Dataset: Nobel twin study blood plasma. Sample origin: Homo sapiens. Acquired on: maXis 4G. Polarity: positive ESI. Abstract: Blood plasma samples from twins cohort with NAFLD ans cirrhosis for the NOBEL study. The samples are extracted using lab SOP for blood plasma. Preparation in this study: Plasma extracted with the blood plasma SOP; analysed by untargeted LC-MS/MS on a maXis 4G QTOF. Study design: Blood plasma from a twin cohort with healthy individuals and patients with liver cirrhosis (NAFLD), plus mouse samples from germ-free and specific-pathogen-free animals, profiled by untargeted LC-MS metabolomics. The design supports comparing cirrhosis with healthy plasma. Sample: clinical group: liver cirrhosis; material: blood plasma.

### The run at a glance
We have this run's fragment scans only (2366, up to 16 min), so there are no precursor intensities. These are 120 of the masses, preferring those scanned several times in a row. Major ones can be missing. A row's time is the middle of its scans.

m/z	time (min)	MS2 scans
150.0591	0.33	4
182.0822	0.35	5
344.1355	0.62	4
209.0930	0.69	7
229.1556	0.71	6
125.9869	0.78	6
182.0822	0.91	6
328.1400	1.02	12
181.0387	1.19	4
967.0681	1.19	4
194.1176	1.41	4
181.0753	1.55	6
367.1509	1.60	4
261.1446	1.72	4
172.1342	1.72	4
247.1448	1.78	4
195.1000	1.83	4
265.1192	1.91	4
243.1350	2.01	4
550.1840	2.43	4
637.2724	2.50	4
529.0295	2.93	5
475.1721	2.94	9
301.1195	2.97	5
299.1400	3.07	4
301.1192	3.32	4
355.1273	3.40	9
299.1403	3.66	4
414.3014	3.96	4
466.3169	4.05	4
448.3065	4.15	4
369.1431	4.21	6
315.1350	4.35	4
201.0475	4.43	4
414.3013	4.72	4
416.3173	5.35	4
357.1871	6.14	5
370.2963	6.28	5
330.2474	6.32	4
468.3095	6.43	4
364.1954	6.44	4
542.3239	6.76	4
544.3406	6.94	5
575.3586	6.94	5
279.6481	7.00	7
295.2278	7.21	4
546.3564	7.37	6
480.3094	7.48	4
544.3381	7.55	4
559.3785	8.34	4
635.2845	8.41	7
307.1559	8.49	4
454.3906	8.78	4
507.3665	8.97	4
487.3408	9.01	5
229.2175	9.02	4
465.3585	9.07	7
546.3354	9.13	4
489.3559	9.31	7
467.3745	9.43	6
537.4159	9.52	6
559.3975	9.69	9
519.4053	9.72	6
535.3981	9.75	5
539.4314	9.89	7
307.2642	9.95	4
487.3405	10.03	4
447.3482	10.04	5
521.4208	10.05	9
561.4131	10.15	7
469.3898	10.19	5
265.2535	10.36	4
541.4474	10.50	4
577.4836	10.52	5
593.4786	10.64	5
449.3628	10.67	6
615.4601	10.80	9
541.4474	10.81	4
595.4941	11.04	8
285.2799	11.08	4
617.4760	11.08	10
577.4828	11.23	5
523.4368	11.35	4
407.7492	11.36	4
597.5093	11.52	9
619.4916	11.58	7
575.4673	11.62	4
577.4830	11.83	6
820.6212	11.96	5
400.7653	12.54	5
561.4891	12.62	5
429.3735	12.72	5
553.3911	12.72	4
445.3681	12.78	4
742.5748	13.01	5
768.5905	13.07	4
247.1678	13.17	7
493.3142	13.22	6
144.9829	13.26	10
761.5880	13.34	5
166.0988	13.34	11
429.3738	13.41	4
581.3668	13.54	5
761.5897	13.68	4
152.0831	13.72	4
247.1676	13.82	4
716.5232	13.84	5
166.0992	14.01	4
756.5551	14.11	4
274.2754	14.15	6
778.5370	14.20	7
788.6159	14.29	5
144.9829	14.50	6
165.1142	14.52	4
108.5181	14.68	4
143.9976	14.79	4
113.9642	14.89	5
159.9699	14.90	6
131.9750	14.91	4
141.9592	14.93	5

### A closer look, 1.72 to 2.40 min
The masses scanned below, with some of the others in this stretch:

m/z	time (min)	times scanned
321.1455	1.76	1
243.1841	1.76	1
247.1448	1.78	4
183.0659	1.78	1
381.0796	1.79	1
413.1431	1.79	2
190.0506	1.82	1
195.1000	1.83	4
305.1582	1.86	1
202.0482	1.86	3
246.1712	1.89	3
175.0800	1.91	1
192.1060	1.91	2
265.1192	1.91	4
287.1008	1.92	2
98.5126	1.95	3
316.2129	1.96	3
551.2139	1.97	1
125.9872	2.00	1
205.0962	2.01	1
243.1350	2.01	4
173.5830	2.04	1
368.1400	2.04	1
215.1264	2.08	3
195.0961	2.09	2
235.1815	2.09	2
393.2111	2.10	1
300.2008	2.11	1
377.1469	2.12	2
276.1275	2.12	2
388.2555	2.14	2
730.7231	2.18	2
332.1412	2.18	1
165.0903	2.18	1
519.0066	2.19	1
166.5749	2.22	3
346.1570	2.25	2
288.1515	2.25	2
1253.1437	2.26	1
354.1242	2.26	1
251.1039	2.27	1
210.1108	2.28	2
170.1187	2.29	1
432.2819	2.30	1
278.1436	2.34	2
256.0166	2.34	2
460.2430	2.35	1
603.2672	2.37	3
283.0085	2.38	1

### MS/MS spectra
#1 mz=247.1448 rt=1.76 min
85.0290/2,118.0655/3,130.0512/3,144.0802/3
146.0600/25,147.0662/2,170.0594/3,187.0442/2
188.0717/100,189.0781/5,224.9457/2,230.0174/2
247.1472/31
Ion formula C14H19N2O2+; adduct and structure open. This scan alone may not settle the call.
Annotated peaks:
247.1472 C14H19N2O2+ precursor
188.0717 C11H10NO2+ (loss of C3H9N)
146.0600 C9H8NO+

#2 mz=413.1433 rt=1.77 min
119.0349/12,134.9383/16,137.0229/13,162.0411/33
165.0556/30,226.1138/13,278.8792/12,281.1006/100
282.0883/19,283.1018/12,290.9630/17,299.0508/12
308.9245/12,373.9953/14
[M+H]+ of C15H20N6O8; probably N6-Threonylcarbamoyladenosine, CC(O)C(NC(=O)Nc1ncnc2c1ncn2C1OC(CO)C(O)C1O)C(=O)O or a near isomer. Class: Purine nucleosides.
Ranked candidates for C15H20N6O8 [M+H]+:
N6-Threonylcarbamoyladenosine, CC(O)C(NC(=O)Nc1ncnc2c1ncn2C1OC(CO)C(O)C1O)C(=O)O (0.43)
CC(O)C(NC(=O)Nc1ncnc2c1ncn2C1(CO)OCC(O)C1O)C(=O)O (0.09)
CC(O)C(N)C(=O)OC(=O)Nc1ncnc2c1ncn2C1OC(CO)C(O)C1O (0.06)
CC(O)C(NC(=O)Nc1ncnc2c1ncn2C1(O)COC(CO)C1O)C(=O)O (0.04)
something else (0.38)
Annotated peaks:
283.1018 C6H15N6O7+
282.0883 C13H10N6O2+•
281.1006 C10H13N6O4+
165.0556 C9H9O3+
137.0229 C5H3N3O2+•

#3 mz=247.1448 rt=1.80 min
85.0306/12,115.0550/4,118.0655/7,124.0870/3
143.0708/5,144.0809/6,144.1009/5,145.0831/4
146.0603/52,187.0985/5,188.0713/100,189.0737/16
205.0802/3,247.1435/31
Ion formula C14H19N2O2+; adduct and structure open. This scan alone may not settle the call.
Annotated peaks:
247.1435 C14H19N2O2+ precursor
188.0713 C11H10NO2+ (loss of C3H9N)
146.0603 C9H8NO+
144.0809 C10H10N+
118.0655 C8H8N+

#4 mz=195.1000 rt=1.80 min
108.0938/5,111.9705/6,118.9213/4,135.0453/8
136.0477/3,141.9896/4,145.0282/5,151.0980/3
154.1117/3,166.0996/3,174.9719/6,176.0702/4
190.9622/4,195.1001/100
Tentative composition C9H16NaO3+. This scan alone may not settle the call.

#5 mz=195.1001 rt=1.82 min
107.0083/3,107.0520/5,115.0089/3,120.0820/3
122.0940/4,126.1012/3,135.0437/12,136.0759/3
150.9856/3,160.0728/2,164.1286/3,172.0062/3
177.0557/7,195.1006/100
Low-mass fragments fit 120.0820 C8H10N+. Commonly read as 120.0820 (phenylalanine immonium), though other structures fit.

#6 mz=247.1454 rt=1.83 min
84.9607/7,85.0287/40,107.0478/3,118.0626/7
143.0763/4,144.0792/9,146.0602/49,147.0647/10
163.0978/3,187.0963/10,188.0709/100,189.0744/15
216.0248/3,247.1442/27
Ion formula C14H19N2O2+; adduct and structure open. This scan alone may not settle the call.
Annotated peaks:
247.1442 C14H19N2O2+ precursor
188.0709 C11H10NO2+ (loss of C3H9N)
146.0602 C9H8NO+
85.0287 C4H5O2+

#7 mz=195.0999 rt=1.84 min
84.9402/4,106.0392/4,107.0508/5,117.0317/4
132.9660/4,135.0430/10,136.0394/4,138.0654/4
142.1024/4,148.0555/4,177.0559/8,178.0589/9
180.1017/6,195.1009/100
Tentative composition C9H16NaO3+.

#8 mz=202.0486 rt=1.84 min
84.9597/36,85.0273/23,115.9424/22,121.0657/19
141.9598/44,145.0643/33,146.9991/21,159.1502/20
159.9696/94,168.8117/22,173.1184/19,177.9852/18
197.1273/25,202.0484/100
Tentative composition C9H9NNaO3+. Another ion of the same compound would help confirm this. Much of the strong signal is not assigned to this ion.

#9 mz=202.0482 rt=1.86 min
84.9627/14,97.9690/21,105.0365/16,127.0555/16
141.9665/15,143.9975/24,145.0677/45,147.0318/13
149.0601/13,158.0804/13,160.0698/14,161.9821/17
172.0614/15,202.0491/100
Ion formula C9H9NNaO3+; adduct and structure open. Another ion of the same compound would help confirm this. Much of the strong signal is not assigned to this ion.

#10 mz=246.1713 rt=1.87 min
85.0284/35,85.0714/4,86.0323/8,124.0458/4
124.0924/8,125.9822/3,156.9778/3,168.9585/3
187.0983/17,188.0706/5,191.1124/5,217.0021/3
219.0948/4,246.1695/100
Ion formula C12H24NO4+; adduct and structure open.
Annotated peaks:
246.1695 C12H24NO4+ precursor
187.0983 C9H15O4+ (loss of C3H9N)
85.0284 C4H5O2+

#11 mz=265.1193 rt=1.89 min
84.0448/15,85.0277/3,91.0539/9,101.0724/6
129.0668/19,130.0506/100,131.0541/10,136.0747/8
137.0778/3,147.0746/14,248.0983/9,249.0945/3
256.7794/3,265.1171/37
C13H16N2O4, seen as [M+H]+; assigned to Phenylacetylglutamine, NC(=O)CCC(NC(=O)Cc1ccccc1)C(=O)O.
Ranked candidates for C13H16N2O4 [M+H]+:
Phenylacetylglutamine, NC(=O)CCC(NC(=O)Cc1ccccc1)C(=O)O (0.92)
something else (0.08)
Annotated peaks:
265.1171 C13H17N2O4+ precursor
130.0506 C5H8NO3+
129.0668 C5H9N2O2+
101.0724 C4H9N2O+
91.0539 C7H7+ benzyl/tropylium
84.0448 C4H6NO+

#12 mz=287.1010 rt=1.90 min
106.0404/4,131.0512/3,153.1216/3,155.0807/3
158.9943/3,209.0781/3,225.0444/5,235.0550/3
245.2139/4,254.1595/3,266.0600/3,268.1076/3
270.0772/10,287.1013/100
Comes out with scan 11, and the two masses fit one molecule, C13H16N2O4, as [M+H]+ there and [M+Na]+ here. That would make the ion C13H16N2NaO4+.

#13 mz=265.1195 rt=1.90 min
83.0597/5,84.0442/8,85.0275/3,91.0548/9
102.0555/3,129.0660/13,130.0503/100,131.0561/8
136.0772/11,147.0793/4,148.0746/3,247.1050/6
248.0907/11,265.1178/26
Tentative: Phenylacetylglutamine (C13H16N2O4, [M+H]+), NC(=O)CCC(NC(=O)Cc1ccccc1)C(=O)O, or a close isomer. Belongs to Organic acids and derivatives / Carboxylic acids and derivatives.
Annotated peaks:
265.1178 C13H17N2O4+ precursor
136.0772 C8H10NO+
130.0503 C5H8NO3+
129.0660 C5H9N2O2+
102.0555 C4H8NO2+
91.0548 C7H7+
84.0442 C4H6NO+

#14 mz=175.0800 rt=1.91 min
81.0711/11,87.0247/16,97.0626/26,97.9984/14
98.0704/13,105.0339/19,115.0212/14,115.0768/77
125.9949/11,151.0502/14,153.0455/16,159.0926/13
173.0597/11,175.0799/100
Tentative composition C8H15O2S+. Another ion of the same compound would help confirm this.

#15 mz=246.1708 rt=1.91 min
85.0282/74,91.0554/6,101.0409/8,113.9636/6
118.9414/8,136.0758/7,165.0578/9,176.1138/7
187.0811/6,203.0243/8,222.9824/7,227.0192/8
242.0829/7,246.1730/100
Ion formula C12H24NO4+; adduct and structure open.
Annotated peaks:
246.1730 C12H24NO4+ precursor
91.0554 C7H7+
85.0282 C4H5O2+

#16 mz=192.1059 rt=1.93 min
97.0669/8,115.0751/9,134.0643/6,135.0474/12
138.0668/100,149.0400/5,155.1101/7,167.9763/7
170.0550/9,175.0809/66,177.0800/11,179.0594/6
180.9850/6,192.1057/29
Ion formula C8H18NO2S+; adduct and structure open. This scan alone may not settle the call.

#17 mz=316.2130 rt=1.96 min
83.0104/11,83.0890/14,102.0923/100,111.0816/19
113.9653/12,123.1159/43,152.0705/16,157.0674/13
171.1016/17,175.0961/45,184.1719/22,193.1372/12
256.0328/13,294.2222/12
Losses from the precursor: C5H8O4 to 184.1719. Low-mass fragments fit 111.0816 C7H11O+, 102.0923 C5H12NO+.

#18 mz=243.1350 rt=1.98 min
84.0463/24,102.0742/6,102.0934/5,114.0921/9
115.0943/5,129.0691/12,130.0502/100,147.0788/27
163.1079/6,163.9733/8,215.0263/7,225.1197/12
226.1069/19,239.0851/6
C11H19N2O4+; most likely C11H18N2O4 as [M+H]+. No structure assigned. Class: Carboxylic acids and derivatives.
Annotated peaks:
163.1079 C6H15N2O3+ (loss of C5H4O)
130.0502 C5H8NO3+
114.0921 C6H12NO+

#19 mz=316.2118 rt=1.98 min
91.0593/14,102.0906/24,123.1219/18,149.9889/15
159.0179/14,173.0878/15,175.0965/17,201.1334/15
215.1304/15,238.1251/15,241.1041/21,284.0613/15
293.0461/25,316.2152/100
Tentative composition C16H30NO5+. This scan alone may not settle the call.

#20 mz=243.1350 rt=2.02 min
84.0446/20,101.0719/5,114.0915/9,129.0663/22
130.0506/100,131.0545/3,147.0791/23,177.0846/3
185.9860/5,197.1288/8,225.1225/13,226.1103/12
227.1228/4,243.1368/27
C11H19N2O4+; most likely C11H18N2O4 as [M+H]+. No structure assigned.
Annotated peaks:
243.1368 C11H19N2O4+ precursor
197.1288 C10H17N2O2+ (loss of CH2O2)
130.0506 C5H8NO3+
129.0663 C5H9N2O2+
114.0915 C6H12NO+
101.0719 C4H9N2O+
84.0446 C4H6NO+

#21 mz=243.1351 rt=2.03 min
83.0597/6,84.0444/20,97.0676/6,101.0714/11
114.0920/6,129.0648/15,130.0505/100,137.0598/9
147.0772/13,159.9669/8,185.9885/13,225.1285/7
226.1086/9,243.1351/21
C11H19N2O4+; most likely C11H18N2O4 as [M+H]+. No structure assigned. Class: Carboxylic acids and derivatives.
Annotated peaks:
243.1351 C11H19N2O4+ precursor
226.1086 C11H16NO4+ (loss of NH3)
147.0772 C5H11N2O3+ (loss of C6H8O)
137.0598 C8H9O2+
130.0505 C5H8NO3+
114.0920 C6H12NO+
101.0714 C4H9N2O+
84.0444 C4H6NO+

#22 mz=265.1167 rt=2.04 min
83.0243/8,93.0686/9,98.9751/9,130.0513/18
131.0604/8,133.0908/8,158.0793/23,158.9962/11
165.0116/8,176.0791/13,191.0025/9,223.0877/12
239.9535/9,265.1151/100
Low-mass fragments fit 131.0604 C8H7N2+, 130.0513 C5H8NO3+, 83.0243 C3H3N2O+.

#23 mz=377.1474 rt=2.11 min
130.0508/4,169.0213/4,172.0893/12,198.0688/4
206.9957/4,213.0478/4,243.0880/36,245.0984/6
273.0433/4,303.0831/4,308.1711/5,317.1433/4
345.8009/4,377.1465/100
[M+H]+ of C17H20N4O6; best candidate, uncertain: Riboflavin, Cc1cc2nc3c(=O)[nH]c(=O)nc-3n(CC(O)C(O)C(O)CO)c2cc1C.
Ranked candidates for C17H20N4O6 [M+H]+:
Riboflavin, Cc1cc2nc3c(=O)[nH]c(=O)nc-3n(CC(O)C(O)C(O)CO)c2cc1C (0.58)
Cc1ccc2c(nc3c(=O)[nH]c(=O)nc-3n2CC(O)C(O)C(O)CO)c1C (0.05)
something else (0.37)
Annotated peaks:
377.1465 C17H21N4O6+ precursor
198.0688 C13H10O2+•
172.0893 C12H12O+•
130.0508 C5H8NO3+

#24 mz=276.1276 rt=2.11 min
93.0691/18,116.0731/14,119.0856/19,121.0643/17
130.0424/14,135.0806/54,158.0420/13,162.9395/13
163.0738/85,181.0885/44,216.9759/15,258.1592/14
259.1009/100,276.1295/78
Tentative composition C12H22NO4S+. The call may need more than this one scan.

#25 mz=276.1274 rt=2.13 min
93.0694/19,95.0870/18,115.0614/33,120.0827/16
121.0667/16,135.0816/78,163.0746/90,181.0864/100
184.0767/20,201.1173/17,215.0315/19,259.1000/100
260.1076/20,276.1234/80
Low-mass fragments fit 95.0870 C7H11+.

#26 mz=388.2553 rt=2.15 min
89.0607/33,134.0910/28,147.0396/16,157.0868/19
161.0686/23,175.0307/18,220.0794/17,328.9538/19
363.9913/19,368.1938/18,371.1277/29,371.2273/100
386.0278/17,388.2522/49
Ion formula C16H38NO9+; adduct and structure open. This scan alone may not settle the call. Much of the strong signal is not assigned to this ion.

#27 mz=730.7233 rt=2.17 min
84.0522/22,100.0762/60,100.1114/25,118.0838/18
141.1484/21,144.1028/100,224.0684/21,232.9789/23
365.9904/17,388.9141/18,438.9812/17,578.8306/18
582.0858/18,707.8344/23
Low-mass fragments fit 144.1028 C7H14NO2+.

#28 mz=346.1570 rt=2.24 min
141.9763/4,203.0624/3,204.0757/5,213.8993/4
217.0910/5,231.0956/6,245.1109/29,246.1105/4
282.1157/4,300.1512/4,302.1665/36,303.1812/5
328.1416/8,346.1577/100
C18H21FN3O3+; most likely C18H20FN3O3 as [M+H]+. No structure assigned. Class: Quinolines and derivatives.
Ranked candidates for C18H20FN3O3 [M+H]+:
CC1CN(c2cc3c(cc2F)c(=O)c(C(=O)O)cn3C2CC2)CCN1 (0.38)
CN1CCN(c2cc3c(cc2F)c(=O)c(C(=O)O)cn3C2CC2)CC1 (0.19)
Cc1c(F)c(N2CCNCC2)cc2c1c(=O)c(C(=O)O)cn2C1CC1 (0.04)
something else (0.39)
Annotated peaks:
346.1577 C18H21FN3O3+ precursor
302.1665 C17H21FN3O+ (loss of CO2)
300.1512 C17H19FN3O+ (loss of CH2O2)
282.1157 C17H16NO3+ (loss of CH5FN2)
245.1109 C14H14FN2O+
203.0624 C11H8FN2O+

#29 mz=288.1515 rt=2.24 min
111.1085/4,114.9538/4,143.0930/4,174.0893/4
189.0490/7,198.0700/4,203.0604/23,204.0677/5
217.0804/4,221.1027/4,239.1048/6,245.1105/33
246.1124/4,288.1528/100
Tentative composition C16H19FN3O+. Possibly formed in the source.

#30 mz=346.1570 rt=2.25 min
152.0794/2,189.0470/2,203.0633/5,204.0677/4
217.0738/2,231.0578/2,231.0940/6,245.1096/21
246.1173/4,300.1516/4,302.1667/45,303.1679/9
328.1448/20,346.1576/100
C18H21FN3O3+; most likely C18H20FN3O3 as [M+H]+. No structure assigned. Class: Quinolines and derivatives.
Ranked candidates for C18H20FN3O3 [M+H]+:
CC1CN(c2cc3c(cc2F)c(=O)c(C(=O)O)cn3C2CC2)CCN1 (0.38)
CN1CCN(c2cc3c(cc2F)c(=O)c(C(=O)O)cn3C2CC2)CC1 (0.20)
something else (0.42)
Annotated peaks:
346.1576 C18H21FN3O3+ precursor
302.1667 C17H21FN3O+ (loss of CO2)
300.1516 C17H19FN3O+ (loss of CH2O2)
231.0578 C12H8FN2O2+
204.0677 C11H10NO3+
203.0633 C11H8FN2O+
189.0470 C10H6FN2O+

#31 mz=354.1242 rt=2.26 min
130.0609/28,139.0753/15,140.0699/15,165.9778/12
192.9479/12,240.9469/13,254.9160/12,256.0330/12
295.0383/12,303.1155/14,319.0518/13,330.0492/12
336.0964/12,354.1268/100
C17H18FN3NaO3+; most likely C17H18FN3O3 as [M+Na]+. No structure assigned. Another ion of the same compound would help confirm this.
Annotated peaks:
354.1268 C17H18FN3NaO3+ precursor
303.1155 C16H16FN2O3+ (loss of CH2NNa)
140.0699 C5H11NNaO2+
139.0753 C8H11O2+
130.0609 C4H8N3O2+

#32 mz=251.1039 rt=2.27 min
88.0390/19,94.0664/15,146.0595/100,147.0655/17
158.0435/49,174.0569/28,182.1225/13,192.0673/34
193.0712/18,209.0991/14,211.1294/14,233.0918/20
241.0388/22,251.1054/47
C12H15N2O4+; most likely C12H14N2O4 as [M+H]+. No structure assigned.

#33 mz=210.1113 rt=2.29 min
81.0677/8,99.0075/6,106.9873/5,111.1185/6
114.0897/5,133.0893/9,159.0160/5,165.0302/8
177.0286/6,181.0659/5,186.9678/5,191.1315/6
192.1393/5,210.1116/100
Tentative composition C9H17NNaO3+. This scan alone may not settle the call.

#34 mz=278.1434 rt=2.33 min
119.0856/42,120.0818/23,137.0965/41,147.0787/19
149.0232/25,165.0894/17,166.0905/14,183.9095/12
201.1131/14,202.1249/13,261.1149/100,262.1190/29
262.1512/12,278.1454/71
Low-mass fragments fit 120.0818 C8H10N+, 119.0856 C9H11+. Commonly read as 120.0818 (phenylalanine immonium), though other structures fit.

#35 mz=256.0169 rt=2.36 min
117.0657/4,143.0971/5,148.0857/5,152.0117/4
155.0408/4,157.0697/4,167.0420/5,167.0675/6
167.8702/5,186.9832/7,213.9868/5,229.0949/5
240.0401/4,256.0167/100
Tentative composition C9H8Cl2N5+. This scan alone may not settle the call.

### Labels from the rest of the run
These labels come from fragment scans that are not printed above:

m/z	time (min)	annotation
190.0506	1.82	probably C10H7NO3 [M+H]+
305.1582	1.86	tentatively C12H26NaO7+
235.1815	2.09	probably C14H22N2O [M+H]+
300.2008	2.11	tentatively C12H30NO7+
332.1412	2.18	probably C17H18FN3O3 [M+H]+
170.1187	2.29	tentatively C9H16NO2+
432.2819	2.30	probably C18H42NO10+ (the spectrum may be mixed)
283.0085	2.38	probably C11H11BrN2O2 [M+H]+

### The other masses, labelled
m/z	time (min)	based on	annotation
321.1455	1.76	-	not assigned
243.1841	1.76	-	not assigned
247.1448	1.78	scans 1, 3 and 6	probably C14H19N2O2+
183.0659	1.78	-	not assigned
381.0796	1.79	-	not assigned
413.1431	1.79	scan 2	likely N6-Threonylcarbamoyladenosine or an isomer, C15H20N6O8 [M+H]+
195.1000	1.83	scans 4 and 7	tentatively C9H16NaO3+
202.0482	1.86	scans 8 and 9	tentatively C9H9NNaO3+ (the spectrum may be mixed)
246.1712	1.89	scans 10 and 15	C12H24NO4+
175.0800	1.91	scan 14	tentatively C8H15O2S+
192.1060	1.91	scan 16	probably C8H18NO2S+
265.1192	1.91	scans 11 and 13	Phenylacetylglutamine, C13H16N2O4 [M+H]+
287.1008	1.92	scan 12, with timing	probably [M+Na]+ of the molecule that gives 265.1192 (Phenylacetylglutamine)
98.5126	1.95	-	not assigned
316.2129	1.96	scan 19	tentatively C16H30NO5+
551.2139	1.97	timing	probably [2M+Na]+ of the molecule that gives 265.1192 (Phenylacetylglutamine)
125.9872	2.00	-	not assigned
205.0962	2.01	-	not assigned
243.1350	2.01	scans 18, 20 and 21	probably C11H18N2O4 [M+H]+
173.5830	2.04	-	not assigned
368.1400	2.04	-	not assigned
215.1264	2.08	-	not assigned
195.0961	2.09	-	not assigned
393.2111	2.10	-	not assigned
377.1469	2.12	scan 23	tentatively Riboflavin, C17H20N4O6 [M+H]+
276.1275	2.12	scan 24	tentatively C12H22NO4S+
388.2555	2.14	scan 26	probably C16H38NO9+ (the spectrum may be mixed)
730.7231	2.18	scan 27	not assigned
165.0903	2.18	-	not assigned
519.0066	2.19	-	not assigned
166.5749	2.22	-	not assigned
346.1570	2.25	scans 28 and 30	probably C18H20FN3O3 [M+H]+
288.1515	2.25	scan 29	tentatively C16H19FN3O+
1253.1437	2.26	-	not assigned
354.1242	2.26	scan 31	probably C17H18FN3O3 [M+Na]+
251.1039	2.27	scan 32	probably C12H14N2O4 [M+H]+
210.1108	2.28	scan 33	tentatively C9H17NNaO3+
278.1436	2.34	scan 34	not assigned
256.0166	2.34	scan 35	tentatively C9H8Cl2N5+
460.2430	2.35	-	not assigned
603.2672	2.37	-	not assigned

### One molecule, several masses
- At 1.91 min, 3 masses probably come from one molecule, Phenylacetylglutamine (C13H16N2O4): 265.1192 [M+H]+, 287.1008 [M+Na]+ and 551.2139 [2M+Na]+.